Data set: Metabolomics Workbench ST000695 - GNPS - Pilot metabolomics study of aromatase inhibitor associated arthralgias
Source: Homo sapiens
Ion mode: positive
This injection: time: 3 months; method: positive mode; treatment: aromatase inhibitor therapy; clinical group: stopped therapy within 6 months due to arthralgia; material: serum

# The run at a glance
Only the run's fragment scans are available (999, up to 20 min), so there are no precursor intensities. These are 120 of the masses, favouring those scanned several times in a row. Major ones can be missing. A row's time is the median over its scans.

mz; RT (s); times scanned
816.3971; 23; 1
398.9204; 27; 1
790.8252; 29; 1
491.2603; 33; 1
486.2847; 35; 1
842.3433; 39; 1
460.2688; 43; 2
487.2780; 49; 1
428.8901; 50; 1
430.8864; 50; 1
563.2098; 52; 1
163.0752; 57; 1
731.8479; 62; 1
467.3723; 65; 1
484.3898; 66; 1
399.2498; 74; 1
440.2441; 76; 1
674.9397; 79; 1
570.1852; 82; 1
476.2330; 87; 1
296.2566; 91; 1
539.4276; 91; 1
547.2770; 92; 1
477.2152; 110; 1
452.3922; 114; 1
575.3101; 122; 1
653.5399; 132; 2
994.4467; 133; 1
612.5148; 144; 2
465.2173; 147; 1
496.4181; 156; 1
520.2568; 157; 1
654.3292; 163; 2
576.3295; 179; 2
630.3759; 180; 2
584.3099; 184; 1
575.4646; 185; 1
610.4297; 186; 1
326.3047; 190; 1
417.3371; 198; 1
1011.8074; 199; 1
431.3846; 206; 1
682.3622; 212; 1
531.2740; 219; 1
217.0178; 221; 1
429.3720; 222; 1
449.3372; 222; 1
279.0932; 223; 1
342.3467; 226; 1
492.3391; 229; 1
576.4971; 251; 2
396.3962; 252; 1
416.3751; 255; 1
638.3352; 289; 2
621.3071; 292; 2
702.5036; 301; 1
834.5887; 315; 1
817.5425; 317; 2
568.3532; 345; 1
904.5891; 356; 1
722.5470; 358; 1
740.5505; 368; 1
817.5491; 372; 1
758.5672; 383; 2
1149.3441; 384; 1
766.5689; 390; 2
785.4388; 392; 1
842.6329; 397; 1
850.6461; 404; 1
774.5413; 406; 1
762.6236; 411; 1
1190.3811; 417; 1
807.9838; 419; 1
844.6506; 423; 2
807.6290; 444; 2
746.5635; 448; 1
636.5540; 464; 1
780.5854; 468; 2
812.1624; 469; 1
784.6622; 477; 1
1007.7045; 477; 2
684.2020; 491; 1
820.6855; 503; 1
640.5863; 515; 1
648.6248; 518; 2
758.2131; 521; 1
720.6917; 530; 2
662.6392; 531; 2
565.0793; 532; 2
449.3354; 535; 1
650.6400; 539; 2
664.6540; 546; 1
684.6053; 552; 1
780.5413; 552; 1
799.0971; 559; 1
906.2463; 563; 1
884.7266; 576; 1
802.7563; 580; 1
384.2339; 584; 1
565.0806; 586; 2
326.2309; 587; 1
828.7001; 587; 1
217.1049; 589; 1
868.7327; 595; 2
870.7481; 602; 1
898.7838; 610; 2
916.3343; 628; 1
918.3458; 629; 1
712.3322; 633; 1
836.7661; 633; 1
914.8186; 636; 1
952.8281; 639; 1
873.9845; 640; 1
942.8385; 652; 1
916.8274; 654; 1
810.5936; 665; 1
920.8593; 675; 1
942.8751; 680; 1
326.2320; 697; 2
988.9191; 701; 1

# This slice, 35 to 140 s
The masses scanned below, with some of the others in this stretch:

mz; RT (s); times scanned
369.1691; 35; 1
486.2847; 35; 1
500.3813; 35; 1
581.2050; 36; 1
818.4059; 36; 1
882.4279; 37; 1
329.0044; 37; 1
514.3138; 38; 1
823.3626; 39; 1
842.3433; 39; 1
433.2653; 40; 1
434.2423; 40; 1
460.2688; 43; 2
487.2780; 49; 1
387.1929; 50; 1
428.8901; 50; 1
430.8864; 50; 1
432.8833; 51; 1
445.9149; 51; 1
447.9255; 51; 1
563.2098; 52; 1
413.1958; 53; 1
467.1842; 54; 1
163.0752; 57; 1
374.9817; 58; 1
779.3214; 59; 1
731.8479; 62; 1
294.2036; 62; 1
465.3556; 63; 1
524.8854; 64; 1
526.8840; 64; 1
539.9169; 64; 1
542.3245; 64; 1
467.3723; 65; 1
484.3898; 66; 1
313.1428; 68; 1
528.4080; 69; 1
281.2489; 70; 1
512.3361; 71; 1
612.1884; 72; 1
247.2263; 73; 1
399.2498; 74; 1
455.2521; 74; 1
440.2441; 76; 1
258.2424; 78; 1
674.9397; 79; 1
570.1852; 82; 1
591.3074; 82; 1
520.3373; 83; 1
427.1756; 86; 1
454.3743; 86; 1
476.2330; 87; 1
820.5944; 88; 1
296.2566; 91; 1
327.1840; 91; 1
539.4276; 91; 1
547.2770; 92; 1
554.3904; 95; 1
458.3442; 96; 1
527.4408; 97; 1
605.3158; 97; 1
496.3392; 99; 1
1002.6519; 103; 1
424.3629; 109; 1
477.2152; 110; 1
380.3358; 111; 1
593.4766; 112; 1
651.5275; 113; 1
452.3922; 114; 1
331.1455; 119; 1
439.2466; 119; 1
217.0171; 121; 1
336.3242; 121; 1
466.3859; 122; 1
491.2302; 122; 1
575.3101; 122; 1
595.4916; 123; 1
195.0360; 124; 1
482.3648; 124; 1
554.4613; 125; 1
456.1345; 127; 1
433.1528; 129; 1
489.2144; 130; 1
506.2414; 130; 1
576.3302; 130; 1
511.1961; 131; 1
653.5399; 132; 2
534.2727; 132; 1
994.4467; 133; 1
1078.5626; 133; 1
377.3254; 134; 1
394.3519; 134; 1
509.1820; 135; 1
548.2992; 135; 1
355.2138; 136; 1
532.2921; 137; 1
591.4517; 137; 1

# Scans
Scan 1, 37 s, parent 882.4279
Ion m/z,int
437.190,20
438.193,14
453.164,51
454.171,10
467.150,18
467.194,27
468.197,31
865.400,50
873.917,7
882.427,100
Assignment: [2M+NH4]+ of C20H32O10; best candidate, uncertain: 1,4,7,14,17,20-hexaoxacyclohexacosane-8,13,21,26-tetrone, O=C1CCCCC(=O)OCCOCCOC(=O)CCCCC(=O)OCCOCCO1. Likely class: Carboxylic acids and derivatives. Another ion of the same compound would help confirm this.
Peak formulas, by exact mass: 882.427 C40H68NO20+ (precursor) | 865.400 C40H65O20+ (NH3 lost) | 467.150 C29H23O6+ | 454.171 C21H28NO10+ | 438.193 C25H28NO6+

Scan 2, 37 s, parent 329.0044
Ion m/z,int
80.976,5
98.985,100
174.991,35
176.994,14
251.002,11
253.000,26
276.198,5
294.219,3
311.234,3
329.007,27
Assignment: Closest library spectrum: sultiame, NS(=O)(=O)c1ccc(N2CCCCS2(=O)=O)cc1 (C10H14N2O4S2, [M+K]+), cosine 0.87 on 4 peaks; too weak to name it.

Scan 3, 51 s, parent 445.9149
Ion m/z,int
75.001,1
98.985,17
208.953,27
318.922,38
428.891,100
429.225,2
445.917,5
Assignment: [M+NH4]+ of C9H15Cl6O4P, probably Tris(1,3-dichloro-2-propyl) phosphate, O=P(OC(CCl)CCl)(OC(CCl)CCl)OC(CCl)CCl. Likely class: Organic phosphoric acids and derivatives.
Peak formulas, by exact mass: 445.917 C9H19Cl6NO4P+ (precursor) | 428.891 C9H16Cl6O4P+ (NH3 lost) | 208.953 C3H8Cl2O4P+
Structure candidates for C9H15Cl6O4P [M+NH4]+, most likely first: Tris(1,3-dichloro-2-propyl) phosphate, O=P(OC(CCl)CCl)(OC(CCl)CCl)OC(CCl)CCl (0.74) | tris(2,3-dichloropropyl) phosphate, O=P(OCC(Cl)CCl)(OCC(Cl)CCl)OCC(Cl)CCl (0.07) | other (0.19)

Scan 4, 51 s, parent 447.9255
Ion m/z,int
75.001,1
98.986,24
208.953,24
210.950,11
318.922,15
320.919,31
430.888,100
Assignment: Likely inorganic or metal-containing ion.

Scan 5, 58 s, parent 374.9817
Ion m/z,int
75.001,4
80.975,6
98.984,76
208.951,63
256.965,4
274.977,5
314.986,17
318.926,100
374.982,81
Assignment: Likely inorganic or metal-containing ion.

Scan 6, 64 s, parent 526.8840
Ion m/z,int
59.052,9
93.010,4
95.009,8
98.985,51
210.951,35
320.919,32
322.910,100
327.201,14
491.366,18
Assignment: Likely inorganic or metal-containing ion.

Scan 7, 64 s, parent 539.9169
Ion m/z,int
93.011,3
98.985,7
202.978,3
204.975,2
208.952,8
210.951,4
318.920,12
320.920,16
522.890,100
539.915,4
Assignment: Likely inorganic or metal-containing ion.

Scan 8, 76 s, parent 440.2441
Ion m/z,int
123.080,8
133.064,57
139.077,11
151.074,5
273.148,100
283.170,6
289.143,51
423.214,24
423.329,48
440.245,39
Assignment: Likely formula C26H30O5 ([M+NH4]+, ion C26H34NO5+).
Peak formulas, by exact mass: 440.245 C26H34NO5+ (precursor) | 423.214 C26H31O5+ (NH3 lost) | 289.143 C17H21O4+ | 283.170 C19H23O2+ | 273.148 C17H21O3+ | 151.074 C9H11O2+ | 139.077 C8H11O2+ | 133.064 C9H9O+ | 123.080 C8H11O+

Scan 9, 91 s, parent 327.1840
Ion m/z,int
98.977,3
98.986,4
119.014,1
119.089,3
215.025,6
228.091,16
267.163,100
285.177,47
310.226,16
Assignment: Likely metal adduct ion.

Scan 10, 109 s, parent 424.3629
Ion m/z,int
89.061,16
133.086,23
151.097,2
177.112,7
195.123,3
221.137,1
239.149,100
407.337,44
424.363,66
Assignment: [M+NH4]+ of C22H46O6; probably Laureth-5, CCCCCCCCCCCCOCCOCCOCCOCCOCCO or a near isomer. Likely class: Organooxygen compounds.
Peak formulas, by exact mass: 424.363 C22H50NO6+ (precursor) | 407.337 C22H47O6+ (NH3 lost) | 239.149 C10H23O6+

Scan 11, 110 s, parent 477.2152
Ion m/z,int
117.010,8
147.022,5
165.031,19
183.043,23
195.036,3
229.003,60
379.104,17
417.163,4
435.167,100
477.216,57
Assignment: Best ion formula, uncertain: C22H39O7P2+. Likely class: Benzene and substituted derivatives.
Peak formulas, by exact mass: 477.216 C22H39O7P2+ (precursor) | 435.167 C19H33O7P2+ (C3H6 lost) | 165.031 C5H10O4P+

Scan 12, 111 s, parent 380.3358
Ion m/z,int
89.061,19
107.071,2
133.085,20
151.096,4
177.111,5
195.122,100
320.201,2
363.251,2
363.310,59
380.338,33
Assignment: [M+NH4]+ of C20H42O5; probably 3,6,9,12-Tetraoxatetracosan-1-ol, CCCCCCCCCCCCOCCOCCOCCOCCO or a near isomer. Likely class: Organooxygen compounds.
Peak formulas, by exact mass: 380.338 C20H46NO5+ (precursor) | 363.310 C20H43O5+ (NH3 lost) | 195.122 C8H19O5+ | 151.096 C6H15O4+

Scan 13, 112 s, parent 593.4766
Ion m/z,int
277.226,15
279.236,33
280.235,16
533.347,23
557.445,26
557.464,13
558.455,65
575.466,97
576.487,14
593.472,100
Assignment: Ion formula C36H65O6+; adduct and structure open. This scan alone may not settle the call.

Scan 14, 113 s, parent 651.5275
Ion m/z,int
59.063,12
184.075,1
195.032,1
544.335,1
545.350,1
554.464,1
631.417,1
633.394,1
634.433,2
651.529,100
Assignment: Ion formula C38H71N2O6+; adduct and structure open. Another ion of the same compound would help confirm this.

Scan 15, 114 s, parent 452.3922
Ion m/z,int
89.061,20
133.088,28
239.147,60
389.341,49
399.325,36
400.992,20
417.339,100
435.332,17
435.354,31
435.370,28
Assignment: Best ion formula, uncertain: C24H54NO6+.

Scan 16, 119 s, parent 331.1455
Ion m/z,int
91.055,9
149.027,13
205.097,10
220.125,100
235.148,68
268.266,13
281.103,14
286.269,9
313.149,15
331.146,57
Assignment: Ranked ion formulas (unconfirmed): C18H23N2O2S+, score 0.15.

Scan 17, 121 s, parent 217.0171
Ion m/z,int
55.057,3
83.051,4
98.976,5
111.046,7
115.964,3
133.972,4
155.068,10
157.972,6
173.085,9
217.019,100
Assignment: Small ions: 111.046 C6H7O2+, 83.051 C5H7O+.

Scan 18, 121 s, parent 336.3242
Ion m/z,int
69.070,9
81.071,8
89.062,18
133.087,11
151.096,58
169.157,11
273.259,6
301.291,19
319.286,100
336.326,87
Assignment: Best ion formula, uncertain: C22H42NO+.

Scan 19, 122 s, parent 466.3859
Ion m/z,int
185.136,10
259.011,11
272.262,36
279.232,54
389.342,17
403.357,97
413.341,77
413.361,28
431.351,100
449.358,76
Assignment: Tentatively the lipid FA 28:4;O2 (C28H48O4, [M+NH4]+).
Peak formulas, by exact mass: 431.351 C28H47O3+ (H2O + NH3 lost) | 413.361 C25H49O4+ (C3H3N lost) | 413.341 C28H45O2+ (2 H2O + NH3 lost) | 403.357 C27H47O2+ (CH5NO2 lost) | 389.342 C26H45O2+ (C2H7NO2 lost) | 279.232 C18H31O2+

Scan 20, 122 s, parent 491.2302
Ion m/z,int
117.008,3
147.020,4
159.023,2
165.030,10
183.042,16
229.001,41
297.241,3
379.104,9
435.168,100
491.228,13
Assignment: Best ion formula, uncertain: C23H41O7P2+. Likely class: Benzene and substituted derivatives.
Peak formulas, by exact mass: 491.228 C23H41O7P2+ (precursor) | 435.168 C19H33O7P2+ (C4H8 lost) | 229.001 C5H11O6P2+ | 165.030 C5H10O4P+

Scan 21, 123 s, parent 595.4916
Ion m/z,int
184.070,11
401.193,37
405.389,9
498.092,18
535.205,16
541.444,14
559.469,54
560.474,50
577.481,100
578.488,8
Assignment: Likely formula C36H66O6 ([M+H]+, ion C36H67O6+).
Peak formulas, by exact mass: 577.481 C36H65O5+ (H2O lost) | 559.469 C36H63O4+ (2 H2O lost) | 541.444 C32H61O6+ (C4H6 lost)
Structure candidates for C36H66O6 [M+H]+, most likely first: CCCCCCC(O)CC=CCCCCCCC(C(=O)O)C(=CCC(O)CCCCCC)CCCCCCCC(=O)O (0.05) | CCCCCCC(O)CC=CCCCCCCC(C(=O)O)C(=CCCCCCCCCO)CCCCCCCC(=O)O (0.04) | other (0.91)

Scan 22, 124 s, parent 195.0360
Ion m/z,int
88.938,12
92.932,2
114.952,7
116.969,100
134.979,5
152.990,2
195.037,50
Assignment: Likely inorganic or metal-containing ion.

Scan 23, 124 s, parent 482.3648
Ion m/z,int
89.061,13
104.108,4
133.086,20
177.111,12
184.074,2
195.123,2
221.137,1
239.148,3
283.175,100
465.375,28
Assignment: Best ion formula, uncertain: C24H52NO8+. This spectrum alone may not be enough to confirm it.
Peak formulas, by exact mass: 283.175 C12H27O7+ | 177.111 C8H17O4+ | 133.086 C6H13O3+ | 89.061 C4H9O2+
Structure candidates for C24H48O8 [M+NH4]+, most likely first: 3,6,9,12,15,18-Hexaoxatriacontanoic acid, CCCCCCCCCCCCOCCOCCOCCOCCOCCOCC(=O)O (0.10) | CCCCCCCCCCCCOC(=O)COCCOCCOCCOCCOCCO (in silico) (0.05) | other (0.85)

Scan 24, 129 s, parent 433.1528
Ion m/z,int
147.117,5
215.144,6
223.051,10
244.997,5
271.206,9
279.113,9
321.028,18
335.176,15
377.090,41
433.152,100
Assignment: Ranked ion formulas (unconfirmed): C20H25N4O5S+, score 0.11. Losses from the precursor: C4H8 to 377.090, H3PO4 to 335.176.

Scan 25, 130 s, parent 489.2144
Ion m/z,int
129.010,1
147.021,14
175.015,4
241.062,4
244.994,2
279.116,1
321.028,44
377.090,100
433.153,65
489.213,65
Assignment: Best ion formula, uncertain: C23H39O7P2+. Another ion of the same compound would help confirm this.
Peak formulas, by exact mass: 489.213 C23H39O7P2+ (precursor) | 433.153 C19H31O7P2+ (C4H8 lost) | 377.090 C15H23O7P2+ | 321.028 C11H15O7P2+ | 241.062 C11H14O4P+ | 147.021 C5H8O3P+

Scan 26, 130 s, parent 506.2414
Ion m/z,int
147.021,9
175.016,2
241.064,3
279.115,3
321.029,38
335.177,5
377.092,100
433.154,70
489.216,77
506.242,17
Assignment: Likely formula C23H38O7P2 ([M+NH4]+, ion C23H42NO7P2+).
Peak formulas, by exact mass: 506.242 C23H42NO7P2+ (precursor) | 489.216 C23H39O7P2+ (NH3 lost) | 433.154 C19H31O7P2+ (C4H11N lost) | 377.092 C15H23O7P2+ | 321.029 C11H15O7P2+ | 147.021 C5H8O3P+
Structure candidates for C23H38O7P2 [M+NH4]+, most likely first: CC(C)(C)c1cc(C(C)(C)C)c(OP2OCC3(CO2)COP(=O)(O)OC3)c(C(C)(C)C)c1 (in silico) (0.18) | other (0.82)

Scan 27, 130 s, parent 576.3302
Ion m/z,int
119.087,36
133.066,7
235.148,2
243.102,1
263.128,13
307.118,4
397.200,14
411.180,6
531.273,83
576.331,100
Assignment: Ranked ion formulas (unconfirmed): C35H46NO6+, score 0.14. Losses from the precursor: C2H7N to 531.273. Small ions: 119.087 C9H11+.

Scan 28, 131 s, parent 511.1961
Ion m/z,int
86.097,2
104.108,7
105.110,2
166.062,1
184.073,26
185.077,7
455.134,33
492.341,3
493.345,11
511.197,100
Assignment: Comes out with scan 26, and the two masses fit one molecule, C23H38O7P2, as [M+NH4]+ there and [M+Na]+ here. Without that clue: Losses from the precursor: C4H8 to 455.134. Small ions: 104.108 C5H14NO+.

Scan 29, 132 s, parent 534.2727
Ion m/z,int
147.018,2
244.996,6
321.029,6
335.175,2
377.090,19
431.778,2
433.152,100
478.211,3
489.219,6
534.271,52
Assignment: Ranked ion formulas (unconfirmed): C29H41KN3O4+, score 0.53. Top candidate: [M+K]+ of C29H41N3O4. Under C29H41KN3O4+: assigned product ions: 489.219 C27H34KN2O4+, 433.152 C23H26KN2O4+, 377.090 C19H18KN2O4+, 321.029 C15H10KN2O4+, 244.996 C9H6KN2O4+.

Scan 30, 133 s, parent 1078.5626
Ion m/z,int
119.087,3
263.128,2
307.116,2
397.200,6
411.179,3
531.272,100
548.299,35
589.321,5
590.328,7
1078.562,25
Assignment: Best ion formula, uncertain: C66H80NO12+. Another ion of the same compound would help confirm this. Some main peaks are unassigned, so the spectrum may be mixed.

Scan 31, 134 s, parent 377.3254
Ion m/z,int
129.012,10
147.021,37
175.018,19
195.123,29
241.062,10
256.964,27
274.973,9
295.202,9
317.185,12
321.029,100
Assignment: Best ion formula, uncertain: C21H45O5+.

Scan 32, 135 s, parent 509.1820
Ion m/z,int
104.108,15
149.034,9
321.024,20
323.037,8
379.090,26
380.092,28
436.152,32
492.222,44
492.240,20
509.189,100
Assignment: Small ions: 104.108 C5H14NO+.

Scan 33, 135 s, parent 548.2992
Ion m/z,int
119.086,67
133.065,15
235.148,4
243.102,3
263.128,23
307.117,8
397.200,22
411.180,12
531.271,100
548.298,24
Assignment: Likely formula C33H38O6 ([M+NH4]+, ion C33H42NO6+).
Peak formulas, by exact mass: 548.298 C33H42NO6+ (precursor) | 531.271 C33H39O6+ (NH3 lost) | 411.180 C24H27O6+ | 397.200 C24H29O5+ | 307.117 C16H19O6+ | 263.128 C15H19O4+ | 235.148 C18H19+ | 133.065 C9H9O+ | 119.086 C9H11+

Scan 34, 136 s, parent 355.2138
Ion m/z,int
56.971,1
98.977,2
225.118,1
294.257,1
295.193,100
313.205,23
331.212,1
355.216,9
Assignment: Ranked ion formulas (unconfirmed): C20H27N4O2+, score 0.08. Losses from the precursor: C2H2O to 313.205, C2H4O2 to 295.193.

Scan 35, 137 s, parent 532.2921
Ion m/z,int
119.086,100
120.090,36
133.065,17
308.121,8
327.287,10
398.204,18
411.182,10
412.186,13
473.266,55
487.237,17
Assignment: Losses from the precursor: C2H7N to 487.237.

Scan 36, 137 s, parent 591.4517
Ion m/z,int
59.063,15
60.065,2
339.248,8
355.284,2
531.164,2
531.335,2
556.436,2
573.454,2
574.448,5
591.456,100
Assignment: Best ion formula, uncertain: C34H64NaO6+. Another ion of the same compound would help confirm this.

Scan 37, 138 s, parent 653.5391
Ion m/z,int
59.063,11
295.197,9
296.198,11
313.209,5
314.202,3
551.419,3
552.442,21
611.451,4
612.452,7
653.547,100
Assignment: Best ion formula, uncertain: C38H73N2O6+. Another ion of the same compound would help confirm this.

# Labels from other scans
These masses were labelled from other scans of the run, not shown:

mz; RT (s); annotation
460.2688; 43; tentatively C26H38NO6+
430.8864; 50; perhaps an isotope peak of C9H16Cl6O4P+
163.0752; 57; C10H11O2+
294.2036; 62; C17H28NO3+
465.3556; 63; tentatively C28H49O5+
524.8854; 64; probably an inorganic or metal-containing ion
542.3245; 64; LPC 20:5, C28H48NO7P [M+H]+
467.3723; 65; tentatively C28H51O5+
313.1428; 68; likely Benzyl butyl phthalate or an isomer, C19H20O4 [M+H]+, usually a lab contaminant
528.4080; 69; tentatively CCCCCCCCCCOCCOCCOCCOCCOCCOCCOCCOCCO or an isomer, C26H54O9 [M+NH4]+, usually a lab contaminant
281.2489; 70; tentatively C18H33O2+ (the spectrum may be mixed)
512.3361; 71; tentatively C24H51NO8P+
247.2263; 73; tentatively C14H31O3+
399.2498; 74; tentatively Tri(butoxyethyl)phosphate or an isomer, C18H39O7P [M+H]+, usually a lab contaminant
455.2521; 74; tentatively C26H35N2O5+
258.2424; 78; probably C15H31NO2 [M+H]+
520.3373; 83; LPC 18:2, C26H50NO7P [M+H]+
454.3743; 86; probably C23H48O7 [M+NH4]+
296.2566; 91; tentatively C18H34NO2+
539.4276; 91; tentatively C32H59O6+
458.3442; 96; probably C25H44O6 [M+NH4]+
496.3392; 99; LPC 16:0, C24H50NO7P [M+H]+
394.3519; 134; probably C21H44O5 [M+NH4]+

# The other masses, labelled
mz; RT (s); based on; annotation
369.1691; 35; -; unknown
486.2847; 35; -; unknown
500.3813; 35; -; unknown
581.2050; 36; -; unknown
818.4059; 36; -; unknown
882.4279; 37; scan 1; tentatively 1,4,7,14,17,20-hexaoxacyclohexacosane-8,13,21,26-tetrone, C20H32O10 [2M+NH4]+, usually a lab contaminant
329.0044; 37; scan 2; unknown
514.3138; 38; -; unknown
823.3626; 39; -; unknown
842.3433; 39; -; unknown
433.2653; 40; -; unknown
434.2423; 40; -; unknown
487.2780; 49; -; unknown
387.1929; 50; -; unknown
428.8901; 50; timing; probably [M+H]+ of the molecule that gives 445.9149 (likely Tris(1,3-dichloro-2-propyl) phosphate), usually a lab contaminant
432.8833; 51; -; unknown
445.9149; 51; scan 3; likely Tris(1,3-dichloro-2-propyl) phosphate, C9H15Cl6O4P [M+NH4]+, usually a lab contaminant
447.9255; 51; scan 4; probably an inorganic or metal-containing ion
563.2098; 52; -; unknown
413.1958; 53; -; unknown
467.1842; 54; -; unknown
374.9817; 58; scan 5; probably an inorganic or metal-containing ion
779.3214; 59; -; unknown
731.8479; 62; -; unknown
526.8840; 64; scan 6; probably an inorganic or metal-containing ion
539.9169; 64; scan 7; probably an inorganic or metal-containing ion
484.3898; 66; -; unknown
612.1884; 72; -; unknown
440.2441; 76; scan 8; probably C26H30O5 [M+NH4]+
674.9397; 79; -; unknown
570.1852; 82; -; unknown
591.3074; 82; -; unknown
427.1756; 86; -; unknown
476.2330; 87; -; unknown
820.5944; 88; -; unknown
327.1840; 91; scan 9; probably a metal adduct ion
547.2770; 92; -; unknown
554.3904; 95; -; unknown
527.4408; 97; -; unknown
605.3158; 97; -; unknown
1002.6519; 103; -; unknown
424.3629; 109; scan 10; likely Laureth-5 or an isomer, C22H46O6 [M+NH4]+, usually a lab contaminant
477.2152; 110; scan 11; tentatively C22H39O7P2+
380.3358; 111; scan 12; likely 3,6,9,12-Tetraoxatetracosan-1-ol or an isomer, C20H42O5 [M+NH4]+, usually a lab contaminant
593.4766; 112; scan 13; probably C36H65O6+
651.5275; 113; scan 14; probably C38H71N2O6+
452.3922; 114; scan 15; tentatively C24H54NO6+
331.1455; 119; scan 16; unknown
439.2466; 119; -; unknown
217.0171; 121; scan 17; unknown
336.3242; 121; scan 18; tentatively C22H42NO+
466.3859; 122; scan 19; tentatively FA 28:4;O2, C28H48O4 [M+NH4]+
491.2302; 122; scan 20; tentatively C23H41O7P2+
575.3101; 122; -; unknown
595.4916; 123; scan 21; probably C36H66O6 [M+H]+
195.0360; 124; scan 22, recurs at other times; probably an inorganic or metal-containing ion (perhaps background, or a peak's tail)
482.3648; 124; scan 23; tentatively C24H52NO8+
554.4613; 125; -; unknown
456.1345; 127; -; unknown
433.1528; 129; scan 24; unknown
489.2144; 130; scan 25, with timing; probably [M+H]+ of the molecule that gives 506.2414 (C23H38O7P2)
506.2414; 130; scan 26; probably C23H38O7P2 [M+NH4]+
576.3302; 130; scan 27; unknown
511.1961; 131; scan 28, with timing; probably [M+Na]+ of the molecule that gives 506.2414 (C23H38O7P2)
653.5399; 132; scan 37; tentatively C38H73N2O6+
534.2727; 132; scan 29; unknown
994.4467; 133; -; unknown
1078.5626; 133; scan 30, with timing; probably [2M+NH4]+ of the molecule that gives 548.2992 (C33H38O6)
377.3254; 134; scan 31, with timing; probably [M+H]+ of the molecule that gives 394.3519 (C21H44O5)
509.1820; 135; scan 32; unknown
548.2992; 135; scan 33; probably C33H38O6 [M+NH4]+
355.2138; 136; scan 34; unknown
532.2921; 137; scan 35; unknown
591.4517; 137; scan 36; tentatively C34H64NaO6+

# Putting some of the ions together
- At 51 s, 2 masses probably come from one molecule, likely Tris(1,3-dichloro-2-propyl) phosphate (C9H15Cl6O4P), usually a lab contaminant: 445.9149 [M+NH4]+ and 428.8901 [M+H]+.
- At 130 s, 3 masses probably come from one molecule, C23H38O7P2: 506.2414 [M+NH4]+, 489.2144 [M+H]+ and 511.1961 [M+Na]+.
- At 134 s, 2 masses probably come from one molecule, C21H44O5: 394.3519 [M+NH4]+ and 377.3254 [M+H]+.
- At 135 s, 2 masses probably come from one molecule, C33H38O6: 548.2992 [M+NH4]+ and 1078.5626 [2M+NH4]+.